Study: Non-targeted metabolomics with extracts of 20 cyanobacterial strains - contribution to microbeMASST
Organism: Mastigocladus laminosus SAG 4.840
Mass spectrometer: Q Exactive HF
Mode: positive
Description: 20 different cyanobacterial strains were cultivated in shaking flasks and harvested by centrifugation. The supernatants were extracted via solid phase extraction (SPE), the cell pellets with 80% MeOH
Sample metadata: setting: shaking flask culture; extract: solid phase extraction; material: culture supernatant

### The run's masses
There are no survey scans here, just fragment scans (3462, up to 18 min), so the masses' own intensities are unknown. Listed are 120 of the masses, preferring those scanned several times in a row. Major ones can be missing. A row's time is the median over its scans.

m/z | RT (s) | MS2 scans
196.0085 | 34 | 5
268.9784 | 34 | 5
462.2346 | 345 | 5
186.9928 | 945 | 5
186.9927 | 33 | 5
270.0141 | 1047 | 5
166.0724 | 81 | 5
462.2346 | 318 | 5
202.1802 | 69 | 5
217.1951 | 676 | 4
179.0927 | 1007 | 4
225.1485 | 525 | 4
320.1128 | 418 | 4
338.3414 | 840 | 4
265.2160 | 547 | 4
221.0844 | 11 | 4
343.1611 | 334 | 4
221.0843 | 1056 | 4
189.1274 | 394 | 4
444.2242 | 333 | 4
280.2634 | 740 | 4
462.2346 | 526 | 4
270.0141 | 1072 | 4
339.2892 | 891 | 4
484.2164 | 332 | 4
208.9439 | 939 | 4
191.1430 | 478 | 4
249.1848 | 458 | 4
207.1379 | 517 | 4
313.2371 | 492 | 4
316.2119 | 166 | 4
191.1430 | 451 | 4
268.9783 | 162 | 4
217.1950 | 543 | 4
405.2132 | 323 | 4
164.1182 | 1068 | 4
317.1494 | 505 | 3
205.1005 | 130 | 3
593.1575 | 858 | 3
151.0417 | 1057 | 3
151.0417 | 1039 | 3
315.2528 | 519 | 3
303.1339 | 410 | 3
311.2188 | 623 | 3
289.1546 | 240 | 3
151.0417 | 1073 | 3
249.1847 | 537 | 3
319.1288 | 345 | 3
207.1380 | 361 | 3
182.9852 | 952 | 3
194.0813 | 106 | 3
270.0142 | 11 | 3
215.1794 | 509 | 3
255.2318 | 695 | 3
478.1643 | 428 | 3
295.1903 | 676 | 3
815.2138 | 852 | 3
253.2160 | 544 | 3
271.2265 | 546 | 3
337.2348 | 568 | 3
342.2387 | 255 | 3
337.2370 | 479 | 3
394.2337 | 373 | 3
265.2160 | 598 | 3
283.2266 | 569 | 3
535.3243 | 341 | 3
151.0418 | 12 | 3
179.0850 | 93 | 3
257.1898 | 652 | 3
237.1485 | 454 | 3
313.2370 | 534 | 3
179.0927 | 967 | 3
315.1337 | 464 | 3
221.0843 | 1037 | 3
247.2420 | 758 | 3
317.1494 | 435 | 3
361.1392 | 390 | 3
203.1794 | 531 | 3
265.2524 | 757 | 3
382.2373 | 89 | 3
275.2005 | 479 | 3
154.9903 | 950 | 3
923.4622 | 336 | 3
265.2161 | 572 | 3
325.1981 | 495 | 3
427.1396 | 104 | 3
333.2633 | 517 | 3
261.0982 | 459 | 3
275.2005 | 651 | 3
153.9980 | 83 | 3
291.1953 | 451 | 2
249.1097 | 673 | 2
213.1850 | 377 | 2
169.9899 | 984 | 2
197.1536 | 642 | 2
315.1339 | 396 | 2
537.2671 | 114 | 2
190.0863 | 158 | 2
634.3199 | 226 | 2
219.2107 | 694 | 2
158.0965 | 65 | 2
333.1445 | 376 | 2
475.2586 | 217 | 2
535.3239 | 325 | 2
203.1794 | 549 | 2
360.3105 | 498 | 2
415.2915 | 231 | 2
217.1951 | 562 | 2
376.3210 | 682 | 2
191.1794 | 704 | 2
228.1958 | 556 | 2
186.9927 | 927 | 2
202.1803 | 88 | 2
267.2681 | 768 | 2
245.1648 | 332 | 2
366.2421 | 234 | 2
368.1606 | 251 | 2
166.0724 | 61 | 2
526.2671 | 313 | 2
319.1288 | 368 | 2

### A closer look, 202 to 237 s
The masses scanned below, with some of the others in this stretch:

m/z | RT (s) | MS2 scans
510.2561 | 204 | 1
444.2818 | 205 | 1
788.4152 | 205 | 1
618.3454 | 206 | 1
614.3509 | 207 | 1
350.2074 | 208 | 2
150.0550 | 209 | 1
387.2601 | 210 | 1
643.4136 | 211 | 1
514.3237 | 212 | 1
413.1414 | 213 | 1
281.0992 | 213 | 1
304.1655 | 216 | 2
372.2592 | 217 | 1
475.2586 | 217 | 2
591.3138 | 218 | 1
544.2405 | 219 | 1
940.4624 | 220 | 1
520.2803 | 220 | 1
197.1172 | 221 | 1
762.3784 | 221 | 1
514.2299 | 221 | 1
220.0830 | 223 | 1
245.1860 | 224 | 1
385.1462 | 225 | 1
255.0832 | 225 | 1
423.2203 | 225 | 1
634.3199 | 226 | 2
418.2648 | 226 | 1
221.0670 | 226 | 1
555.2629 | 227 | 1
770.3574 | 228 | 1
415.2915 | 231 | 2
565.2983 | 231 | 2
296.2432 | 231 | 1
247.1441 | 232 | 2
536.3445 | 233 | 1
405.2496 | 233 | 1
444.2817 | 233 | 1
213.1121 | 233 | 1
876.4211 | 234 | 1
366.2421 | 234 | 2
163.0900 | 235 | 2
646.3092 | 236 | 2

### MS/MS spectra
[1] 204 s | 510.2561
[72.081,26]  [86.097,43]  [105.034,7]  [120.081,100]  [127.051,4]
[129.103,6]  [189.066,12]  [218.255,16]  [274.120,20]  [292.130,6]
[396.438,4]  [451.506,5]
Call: Formula candidates: C23H36N5O8+, score 0.09. Fragments with one fitting formula: 129.103 C6H13N2O+, 120.081 C8H10N+, 86.097 C5H12N+, 72.081 C4H10N+. Possible markers: 120.081 (phenylalanine immonium), 86.097 (leucine or isoleucine immonium).

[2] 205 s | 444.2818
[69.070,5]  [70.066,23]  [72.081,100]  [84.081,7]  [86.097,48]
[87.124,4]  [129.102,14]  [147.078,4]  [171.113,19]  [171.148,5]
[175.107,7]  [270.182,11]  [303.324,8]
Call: C20H38N5O6+; most likely C20H37N5O6 as [M+H]+. No structure assigned. Likely class: Polypeptides.
Peaks: m/z 270.182 C13H24N3O3+; m/z 171.113 C8H15N2O2+; m/z 147.078 C5H11N2O3+; m/z 129.102 C6H13N2O+; m/z 86.097 C5H12N+; m/z 84.081 C5H10N+; m/z 72.081 C4H10N+; m/z 70.066 C4H8N+; m/z 69.070 C5H9+

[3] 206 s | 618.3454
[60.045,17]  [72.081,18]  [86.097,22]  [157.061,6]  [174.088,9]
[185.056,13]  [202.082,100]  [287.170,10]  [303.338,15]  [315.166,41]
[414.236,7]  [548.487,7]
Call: Fragments with one fitting formula: 174.088 C6H12N3O3+, 157.061 C6H9N2O3+, 86.097 C5H12N+, 72.081 C4H10N+. Possible markers: 86.097 (leucine or isoleucine immonium).

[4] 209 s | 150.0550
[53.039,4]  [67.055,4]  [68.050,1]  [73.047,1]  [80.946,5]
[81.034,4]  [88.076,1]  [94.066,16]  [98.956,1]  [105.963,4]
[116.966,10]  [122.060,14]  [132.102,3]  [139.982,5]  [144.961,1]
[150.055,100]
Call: C8H8NO2+; most likely C8H7NO2 as [M+H]+. No structure assigned.
Chance of each structure for C8H7NO2 [M+H]+: 1H-azonine-2,3-dione, O=C1C=CC=CC=CNC1=O (10%); none of these (90%)
Peaks: m/z 150.055 C8H8NO2+ precursor; m/z 122.060 C7H8NO+; m/z 94.066 C6H8N+; m/z 81.034 C5H5O+; m/z 68.050 C4H6N+; m/z 67.055 C5H7+; m/z 53.039 C4H5+

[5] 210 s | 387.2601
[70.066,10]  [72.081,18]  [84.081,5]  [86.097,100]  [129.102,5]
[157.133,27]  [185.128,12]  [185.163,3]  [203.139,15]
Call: C18H35N4O5+; most likely C18H34N4O5 as [M+H]+. No structure assigned.
Chance of each structure for C18H34N4O5 [M+H]+: CCC(C)C(N)C(=O)NC(C)C(=O)NC(C)C(=O)NC(C(=O)O)C(C)CC (9%); CCC(C)C(NC(=O)C(NC(=O)C(C)NC(=O)C(C)N)C(C)CC)C(=O)O (6%); CCC(C)C(NC(=O)C(C)NC(=O)C(C)NC(=O)C(N)CC(C)C)C(=O)O (in silico) (3%); none of these (82%)
Peaks: m/z 203.139 C9H19N2O3+; m/z 185.128 C9H17N2O2+; m/z 157.133 C8H17N2O+; m/z 129.102 C6H13N2O+; m/z 86.097 C5H12N+; m/z 84.081 C5H10N+; m/z 72.081 C4H10N+; m/z 70.066 C4H8N+

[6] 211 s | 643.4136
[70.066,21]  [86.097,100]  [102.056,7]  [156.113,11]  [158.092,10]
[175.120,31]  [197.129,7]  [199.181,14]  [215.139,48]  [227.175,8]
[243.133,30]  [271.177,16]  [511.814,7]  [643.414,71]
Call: C29H55N8O8+; most likely C29H54N8O8 as [M+H]+. No structure assigned. Likely class: Polypeptides.
Peaks: m/z 643.414 C29H55N8O8+ precursor; m/z 271.177 C12H23N4O3+; m/z 243.133 C9H17N5O3+•; m/z 215.139 C10H19N2O3+; m/z 199.181 C11H23N2O+; m/z 197.129 C10H17N2O2+; m/z 175.120 C6H15N4O2+; m/z 158.092 C6H12N3O2+; m/z 156.113 C7H14N3O+; m/z 102.056 C4H8NO2+; m/z 86.097 C5H12N+; m/z 70.066 C4H8N+

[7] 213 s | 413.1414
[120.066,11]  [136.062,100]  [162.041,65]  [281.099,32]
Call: C15H20N6O8, seen as [M+H]+. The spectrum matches N6-Threonylcarbamoyladenosine, CC(O)C(NC(=O)Nc1ncnc2c1ncn2C1OC(CO)C(O)C1O)C(=O)O (MSI level 2). Compound class: Nucleosides, nucleotides, and analogues > Purine nucleosides.
Peaks: m/z 120.066 C4H10NO3+ (*NC(C(=O)O)C(C)O)

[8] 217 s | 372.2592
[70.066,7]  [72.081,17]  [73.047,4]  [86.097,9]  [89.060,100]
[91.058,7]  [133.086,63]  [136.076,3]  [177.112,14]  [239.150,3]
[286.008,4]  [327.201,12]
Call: C16H38NO8+; most likely C16H34O8 as [M+NH4]+. No structure assigned. Likely class: Organooxygen compounds.
Chance of each structure for C16H34O8 [M+NH4]+: CCOCCOCCOCCOCCOCCOCCOCCO (19%); CC(C)(C)OOCCOCCOCCOCCOCCOCCO (in silico) (9%); none of these (72%)
Peaks: m/z 177.112 C8H17O4+; m/z 133.086 C6H13O3+; m/z 89.060 C4H9O2+

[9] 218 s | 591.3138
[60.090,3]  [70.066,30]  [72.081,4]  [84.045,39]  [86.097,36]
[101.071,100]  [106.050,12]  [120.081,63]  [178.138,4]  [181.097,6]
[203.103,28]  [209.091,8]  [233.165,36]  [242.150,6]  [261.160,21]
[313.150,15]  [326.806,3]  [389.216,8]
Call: C28H43N6O8+; most likely C28H42N6O8 as [M+H]+. No structure assigned. Likely class: Polypeptides.
Chance of each structure for C28H42N6O8 [M+H]+: CC(C)CC(N)C(=O)NC(Cc1ccccc1)C(=O)NC(CCC(N)=O)C(=O)N1CCCC1C(=O)NC(CO)C(=O)O (in silico) (13%); none of these (87%)
Peaks: m/z 389.216 C15H29N6O6+; m/z 261.160 C15H21N2O2+; m/z 242.150 C11H20N3O3+; m/z 233.165 C14H21N2O+; m/z 203.103 C8H15N2O4+; m/z 181.097 C9H13N2O2+; m/z 120.081 C8H10N+; m/z 106.050 C3H8NO3+; m/z 101.071 C4H9N2O+; m/z 86.097 C5H12N+; m/z 84.045 C4H6NO+; m/z 72.081 C4H10N+; m/z 70.066 C4H8N+

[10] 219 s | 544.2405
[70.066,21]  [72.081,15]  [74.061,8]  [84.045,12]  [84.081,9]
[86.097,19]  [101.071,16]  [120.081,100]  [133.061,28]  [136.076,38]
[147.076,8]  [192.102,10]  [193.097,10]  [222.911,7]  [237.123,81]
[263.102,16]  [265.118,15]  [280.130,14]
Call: Composition C26H34N5O8+; not identified further. Likely class: Polypeptides.
Peaks: m/z 280.130 C13H18N3O4+; m/z 265.118 C11H15N5O3+•; m/z 263.102 C13H15N2O4+; m/z 237.123 C12H17N2O3+; m/z 193.097 C8H11N5O+•; m/z 192.102 C11H14NO2+; m/z 136.076 C8H10NO+; m/z 133.061 C4H9N2O3+; m/z 120.081 C8H10N+; m/z 101.071 C4H9N2O+; m/z 86.097 C5H12N+; m/z 84.081 C5H10N+; m/z 84.045 C4H6NO+; m/z 74.061 C3H8NO+; m/z 72.081 C4H10N+; m/z 70.066 C4H8N+

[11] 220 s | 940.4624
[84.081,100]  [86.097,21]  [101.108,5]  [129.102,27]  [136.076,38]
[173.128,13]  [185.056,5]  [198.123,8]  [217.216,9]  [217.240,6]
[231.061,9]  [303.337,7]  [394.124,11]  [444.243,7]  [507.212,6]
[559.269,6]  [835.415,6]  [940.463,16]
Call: Fragments with one fitting formula: 136.076 C8H10NO+, 129.102 C6H13N2O+, 101.108 C5H13N2+, 86.097 C5H12N+, 84.081 C5H10N+. Possible markers: 136.076 (tyrosine immonium), 86.097 (leucine or isoleucine immonium), 84.081 (lysine or pipecolate immonium).

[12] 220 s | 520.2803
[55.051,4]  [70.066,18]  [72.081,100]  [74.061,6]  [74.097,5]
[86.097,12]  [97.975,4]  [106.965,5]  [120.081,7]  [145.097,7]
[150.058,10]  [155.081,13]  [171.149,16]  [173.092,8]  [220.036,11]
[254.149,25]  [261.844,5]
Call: Fragments with one fitting formula: 173.092 C7H13N2O3+, 120.081 C8H10N+, 86.097 C5H12N+, 74.061 C3H8NO+, 72.081 C4H10N+, 70.066 C4H8N+. Possible markers: 70.066 (proline immonium).

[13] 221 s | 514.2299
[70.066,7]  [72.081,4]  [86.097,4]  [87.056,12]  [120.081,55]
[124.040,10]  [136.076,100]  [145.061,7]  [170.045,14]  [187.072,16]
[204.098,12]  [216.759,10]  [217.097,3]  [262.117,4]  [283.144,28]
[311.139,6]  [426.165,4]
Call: Best ion formula, uncertain: C25H32N5O7+.
Peaks: m/z 283.144 C17H19N2O2+; m/z 204.098 C7H14N3O4+; m/z 187.072 C7H11N2O4+; m/z 170.045 C7H8NO4+; m/z 145.061 C5H9N2O3+; m/z 136.076 C8H10NO+; m/z 124.040 C6H6NO2+; m/z 120.081 C8H10N+; m/z 87.056 C3H7N2O+; m/z 72.081 C4H10N+; m/z 70.066 C4H8N+

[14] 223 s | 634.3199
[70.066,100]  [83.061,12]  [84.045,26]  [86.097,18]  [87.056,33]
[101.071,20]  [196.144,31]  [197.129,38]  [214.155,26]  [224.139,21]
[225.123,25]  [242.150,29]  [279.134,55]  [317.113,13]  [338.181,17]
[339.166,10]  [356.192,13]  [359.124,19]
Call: C29H44N7O9+; most likely C29H43N7O9 as [M+H]+. No structure assigned. Likely class: Polypeptides.
Chance of each structure for C29H43N7O9 [M+H]+: CC(C)CC(NC(=O)C(N)CCC(N)=O)C(=O)NC(CC(N)=O)C(=O)N1CCCC1C(=O)NC(Cc1ccc(O)cc1)C(=O)O (in silico) (12%); none of these (88%)
Peaks: m/z 359.124 C18H19N2O6+; m/z 356.192 C14H30NO9+; m/z 338.181 C14H28NO8+; m/z 317.113 C14H15N5O4+•; m/z 279.134 C14H19N2O4+; m/z 242.150 C11H20N3O3+; m/z 225.123 C11H17N2O3+; m/z 224.139 C11H18N3O2+; m/z 214.155 C10H20N3O2+; m/z 197.129 C10H17N2O2+; m/z 196.144 C10H18N3O+; m/z 101.071 C4H9N2O+; m/z 87.056 C3H7N2O+; m/z 86.097 C5H12N+; m/z 84.045 C4H6NO+; m/z 83.061 C4H7N2+; m/z 70.066 C4H8N+

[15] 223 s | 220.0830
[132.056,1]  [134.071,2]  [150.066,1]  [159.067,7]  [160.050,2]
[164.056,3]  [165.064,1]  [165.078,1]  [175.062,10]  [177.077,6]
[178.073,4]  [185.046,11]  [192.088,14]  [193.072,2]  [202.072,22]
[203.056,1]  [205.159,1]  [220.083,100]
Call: [M+H]+ of C9H9N5O2; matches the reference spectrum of CCC(=O)c1cnc2[nH]c(N)nc(=O)c2n1.
Peaks: m/z 220.083 C9H10N5O2+ precursor; m/z 203.056 C9H7N4O2+; m/z 202.072 C9H8N5O+; m/z 193.072 C8H9N4O2+; m/z 192.088 C8H10N5O+; m/z 185.046 C9H5N4O+; m/z 178.073 C7H8N5O+; m/z 177.077 C8H9N4O+; m/z 175.062 C8H7N4O+; m/z 165.078 C7H9N4O+; m/z 164.056 C6H6N5O+ (*c1cnc2[nH]c(N)nc(=O)c2n1); m/z 160.050 C8H6N3O+; m/z 159.067 C8H7N4+; m/z 150.066 C7H8N3O+; m/z 134.071 C7H8N3+; m/z 132.056 C7H6N3+

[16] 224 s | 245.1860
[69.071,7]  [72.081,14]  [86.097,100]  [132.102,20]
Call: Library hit: H-Leu-Ile-OH; C12H24N2O3; [M+H]+; CCC(C)C(NC(=O)C(N)CC(C)C)C(=O)O. Regioisomers cannot be ruled out by MS2. Belongs to Carboxylic acids and derivatives.
Peaks: m/z 132.102 C6H14NO2+; m/z 86.097 C5H12N+; m/z 72.081 C4H10N+; m/z 69.071 C5H9+

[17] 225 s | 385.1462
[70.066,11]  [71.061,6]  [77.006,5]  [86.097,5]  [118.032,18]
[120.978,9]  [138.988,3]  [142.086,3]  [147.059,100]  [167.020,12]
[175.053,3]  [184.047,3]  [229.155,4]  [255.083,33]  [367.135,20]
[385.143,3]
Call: Fragments with one fitting formula: 86.097 C5H12N+, 71.061 C3H7N2+, 70.066 C4H8N+.

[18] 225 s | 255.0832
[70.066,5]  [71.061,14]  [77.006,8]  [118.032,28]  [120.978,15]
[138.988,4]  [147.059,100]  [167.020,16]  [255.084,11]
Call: Formula candidates: C8H19N2O3S2+, score 0.37.

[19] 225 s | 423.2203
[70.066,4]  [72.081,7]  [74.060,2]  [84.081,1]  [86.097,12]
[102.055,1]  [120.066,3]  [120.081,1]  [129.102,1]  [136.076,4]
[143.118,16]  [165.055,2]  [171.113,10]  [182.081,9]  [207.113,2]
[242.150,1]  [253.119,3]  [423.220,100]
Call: Fragments with one fitting formula: 143.118 C7H15N2O+, 136.076 C8H10NO+, 129.102 C6H13N2O+, 120.081 C8H10N+, 120.066 C4H10NO3+, 102.055 C4H8NO2+, 86.097 C5H12N+, 84.081 C5H10N+, 74.060 C3H8NO+, 72.081 C4H10N+, 70.066 C4H8N+. Possible markers: 136.076 (tyrosine immonium), 86.097 (leucine or isoleucine immonium), 70.066 (proline immonium).

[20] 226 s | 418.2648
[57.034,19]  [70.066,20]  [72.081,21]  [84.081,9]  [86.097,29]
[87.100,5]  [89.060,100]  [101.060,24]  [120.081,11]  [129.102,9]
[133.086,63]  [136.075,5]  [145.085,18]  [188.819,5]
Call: Composition C17H40NO10+; not identified further.
Peaks: m/z 145.085 C7H13O3+; m/z 133.086 C6H13O3+; m/z 101.060 C5H9O2+; m/z 89.060 C4H9O2+; m/z 57.034 C3H5O+

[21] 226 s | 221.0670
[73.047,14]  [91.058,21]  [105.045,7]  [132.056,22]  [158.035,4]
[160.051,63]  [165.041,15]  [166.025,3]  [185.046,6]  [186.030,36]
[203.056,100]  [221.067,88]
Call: C9H8N4O3, seen as [M+H]+. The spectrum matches 6-propionylpteridine-2,4(1H,3H)-dione, O=c1[nH]c(=O)c2nc(C(=O)CC)cnc2[nH]1 (MSI level 2). A positional isomer or stereoisomer could give the same spectrum. Belongs to Organoheterocyclic compounds / Pteridines and derivatives.
Peaks: m/z 221.067 C9H9N4O3+ precursor; m/z 203.056 C9H7N4O2+; m/z 185.046 C9H5N4O+; m/z 166.025 C6H4N3O3+; m/z 165.041 C6H5N4O2+ (*c1cnc2[nH]c(=O)[nH]c(=O)c2n1); m/z 160.051 C8H6N3O+; m/z 132.056 C7H6N3+; m/z 105.045 C6H5N2+

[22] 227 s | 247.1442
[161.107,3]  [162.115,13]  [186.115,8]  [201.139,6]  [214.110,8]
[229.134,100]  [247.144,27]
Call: Composition C14H19N2O2+; not identified further.
Peaks: m/z 247.144 C14H19N2O2+ precursor; m/z 229.134 C14H17N2O+; m/z 201.139 C13H17N2+; m/z 162.115 C10H14N2+•

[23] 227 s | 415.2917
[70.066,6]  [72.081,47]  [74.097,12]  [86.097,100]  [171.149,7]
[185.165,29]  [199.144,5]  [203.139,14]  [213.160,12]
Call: C20H39N4O5+; most likely C20H38N4O5 as [M+H]+. No structure assigned. Likely class: Polypeptides.
Peaks: m/z 213.160 C11H21N2O2+; m/z 203.139 C9H19N2O3+; m/z 199.144 C10H19N2O2+; m/z 185.165 C10H21N2O+; m/z 171.149 C9H19N2O+; m/z 86.097 C5H12N+; m/z 74.097 C4H12N+; m/z 72.081 C4H10N+; m/z 70.066 C4H8N+

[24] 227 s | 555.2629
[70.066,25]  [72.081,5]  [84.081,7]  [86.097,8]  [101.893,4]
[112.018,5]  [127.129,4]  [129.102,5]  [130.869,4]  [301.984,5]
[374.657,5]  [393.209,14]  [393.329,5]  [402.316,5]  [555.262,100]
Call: Fragments with one fitting formula: 86.097 C5H12N+, 84.081 C5H10N+, 72.081 C4H10N+. Possible markers: 86.097 (leucine or isoleucine immonium), 84.081 (lysine or pipecolate immonium).

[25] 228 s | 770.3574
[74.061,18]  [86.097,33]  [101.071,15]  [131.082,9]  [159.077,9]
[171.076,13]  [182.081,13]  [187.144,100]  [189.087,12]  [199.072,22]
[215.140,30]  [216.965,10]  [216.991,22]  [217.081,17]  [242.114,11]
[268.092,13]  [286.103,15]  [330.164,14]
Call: Fragments with one fitting formula: 159.077 C6H11N2O3+, 131.082 C5H11N2O2+, 101.071 C4H9N2O+, 86.097 C5H12N+, 74.061 C3H8NO+. Possible markers: 86.097 (leucine or isoleucine immonium).

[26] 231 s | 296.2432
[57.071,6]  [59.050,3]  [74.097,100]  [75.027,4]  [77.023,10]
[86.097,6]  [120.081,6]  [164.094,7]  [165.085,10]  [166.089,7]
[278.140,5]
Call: Fragments with one fitting formula: 86.097 C5H12N+, 74.097 C4H12N+.

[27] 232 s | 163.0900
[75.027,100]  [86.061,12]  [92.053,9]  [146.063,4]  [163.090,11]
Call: Composition C6H15N2OS+; not identified further. Likely class: Carboxylic acids and derivatives.
Peaks: m/z 163.090 C6H15N2OS+ precursor; m/z 92.053 C3H10NS+; m/z 86.061 C4H8NO+; m/z 75.027 C3H7S+

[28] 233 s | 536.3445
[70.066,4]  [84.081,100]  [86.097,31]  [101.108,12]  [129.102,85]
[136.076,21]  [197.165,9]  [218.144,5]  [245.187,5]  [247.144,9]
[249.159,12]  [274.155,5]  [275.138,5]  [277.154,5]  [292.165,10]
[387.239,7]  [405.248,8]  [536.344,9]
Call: C27H46N5O6+; most likely C27H45N5O6 as [M+H]+. No structure assigned. Likely class: Polypeptides.
Peaks: m/z 536.344 C27H46N5O6+ precursor; m/z 387.239 C21H31N4O3+; m/z 274.155 C15H20N3O2+; m/z 249.159 C12H19N5O+•; m/z 247.144 C14H19N2O2+; m/z 245.187 C12H25N2O3+; m/z 197.165 C11H21N2O+; m/z 136.076 C8H10NO+; m/z 129.102 C6H13N2O+; m/z 101.108 C5H13N2+; m/z 86.097 C5H12N+; m/z 84.081 C5H10N+

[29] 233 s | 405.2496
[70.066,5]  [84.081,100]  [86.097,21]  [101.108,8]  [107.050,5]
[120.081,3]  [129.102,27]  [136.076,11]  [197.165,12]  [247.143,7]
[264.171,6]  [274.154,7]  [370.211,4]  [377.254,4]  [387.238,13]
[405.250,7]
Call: C21H33N4O4+; most likely C21H32N4O4 as [M+H]+. No structure assigned.
Peaks: m/z 405.250 C21H33N4O4+ precursor; m/z 264.171 C14H22N3O2+; m/z 197.165 C11H21N2O+; m/z 136.076 C8H10NO+; m/z 129.102 C6H13N2O+; m/z 107.050 C7H7O+; m/z 101.108 C5H13N2+; m/z 86.097 C5H12N+; m/z 84.081 C5H10N+; m/z 70.066 C4H8N+

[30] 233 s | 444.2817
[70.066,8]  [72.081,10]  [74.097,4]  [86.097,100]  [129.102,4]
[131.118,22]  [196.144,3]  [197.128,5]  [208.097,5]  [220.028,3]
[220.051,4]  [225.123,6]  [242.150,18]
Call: C20H38N5O6+; most likely C20H37N5O6 as [M+H]+. No structure assigned.
Peaks: m/z 242.150 C11H20N3O3+; m/z 208.097 C11H14NO3+; m/z 197.128 C10H17N2O2+; m/z 131.118 C6H15N2O+; m/z 129.102 C6H13N2O+; m/z 86.097 C5H12N+; m/z 72.081 C4H10N+; m/z 70.066 C4H8N+

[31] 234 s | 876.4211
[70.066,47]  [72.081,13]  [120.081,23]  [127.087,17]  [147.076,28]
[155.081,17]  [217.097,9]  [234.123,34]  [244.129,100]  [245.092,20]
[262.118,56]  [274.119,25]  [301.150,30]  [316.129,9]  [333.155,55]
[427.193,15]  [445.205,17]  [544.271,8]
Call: Fragments with one fitting formula: 147.076 C5H11N2O3+, 127.087 C6H11N2O+, 120.081 C8H10N+, 72.081 C4H10N+, 70.066 C4H8N+. Possible markers: 120.081 (phenylalanine immonium), 70.066 (proline immonium).

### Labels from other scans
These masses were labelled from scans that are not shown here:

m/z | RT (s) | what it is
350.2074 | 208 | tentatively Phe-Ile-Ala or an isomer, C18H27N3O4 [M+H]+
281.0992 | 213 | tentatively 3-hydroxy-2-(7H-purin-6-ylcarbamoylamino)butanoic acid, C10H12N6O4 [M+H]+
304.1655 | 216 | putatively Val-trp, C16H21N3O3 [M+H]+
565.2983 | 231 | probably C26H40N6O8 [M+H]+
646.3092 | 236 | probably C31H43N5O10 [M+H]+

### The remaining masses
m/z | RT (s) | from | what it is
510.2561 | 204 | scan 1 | no label
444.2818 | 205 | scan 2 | probably C20H37N5O6 [M+H]+
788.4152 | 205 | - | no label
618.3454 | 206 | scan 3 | no label
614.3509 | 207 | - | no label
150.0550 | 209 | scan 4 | probably C8H7NO2 [M+H]+
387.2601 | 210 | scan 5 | probably C18H34N4O5 [M+H]+
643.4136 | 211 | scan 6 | probably C29H54N8O8 [M+H]+
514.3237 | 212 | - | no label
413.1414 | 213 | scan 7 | putatively N6-Threonylcarbamoyladenosine, C15H20N6O8 [M+H]+
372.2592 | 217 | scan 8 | probably C16H34O8 [M+NH4]+
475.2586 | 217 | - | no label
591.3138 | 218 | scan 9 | probably C28H42N6O8 [M+H]+
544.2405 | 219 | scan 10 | C26H34N5O8+
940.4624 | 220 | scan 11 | no label
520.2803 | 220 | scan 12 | no label
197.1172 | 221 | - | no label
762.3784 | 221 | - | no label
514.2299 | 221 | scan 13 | tentatively C25H32N5O7+
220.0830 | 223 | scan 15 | putatively CCC(=O)c1cnc2[nH]c(N)nc(=O)c2n1, C9H9N5O2 [M+H]+
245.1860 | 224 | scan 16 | putatively H-Leu-Ile-OH or an isomer, C12H24N2O3 [M+H]+
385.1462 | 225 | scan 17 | no label
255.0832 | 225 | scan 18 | no label
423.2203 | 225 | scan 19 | no label
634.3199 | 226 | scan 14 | probably C29H43N7O9 [M+H]+
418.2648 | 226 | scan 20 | C17H40NO10+
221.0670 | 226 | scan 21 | putatively 6-propionylpteridine-2,4(1H,3H)-dione, C9H8N4O3 [M+H]+
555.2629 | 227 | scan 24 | no label
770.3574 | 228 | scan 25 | no label
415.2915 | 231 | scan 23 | probably C20H38N4O5 [M+H]+
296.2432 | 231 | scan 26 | no label
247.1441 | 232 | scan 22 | C14H19N2O2+
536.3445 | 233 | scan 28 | probably C27H45N5O6 [M+H]+
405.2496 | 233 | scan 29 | probably C21H32N4O4 [M+H]+
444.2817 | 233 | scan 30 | probably C20H37N5O6 [M+H]+
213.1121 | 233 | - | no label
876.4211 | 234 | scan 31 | no label
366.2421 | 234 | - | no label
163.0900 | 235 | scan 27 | C6H15N2OS+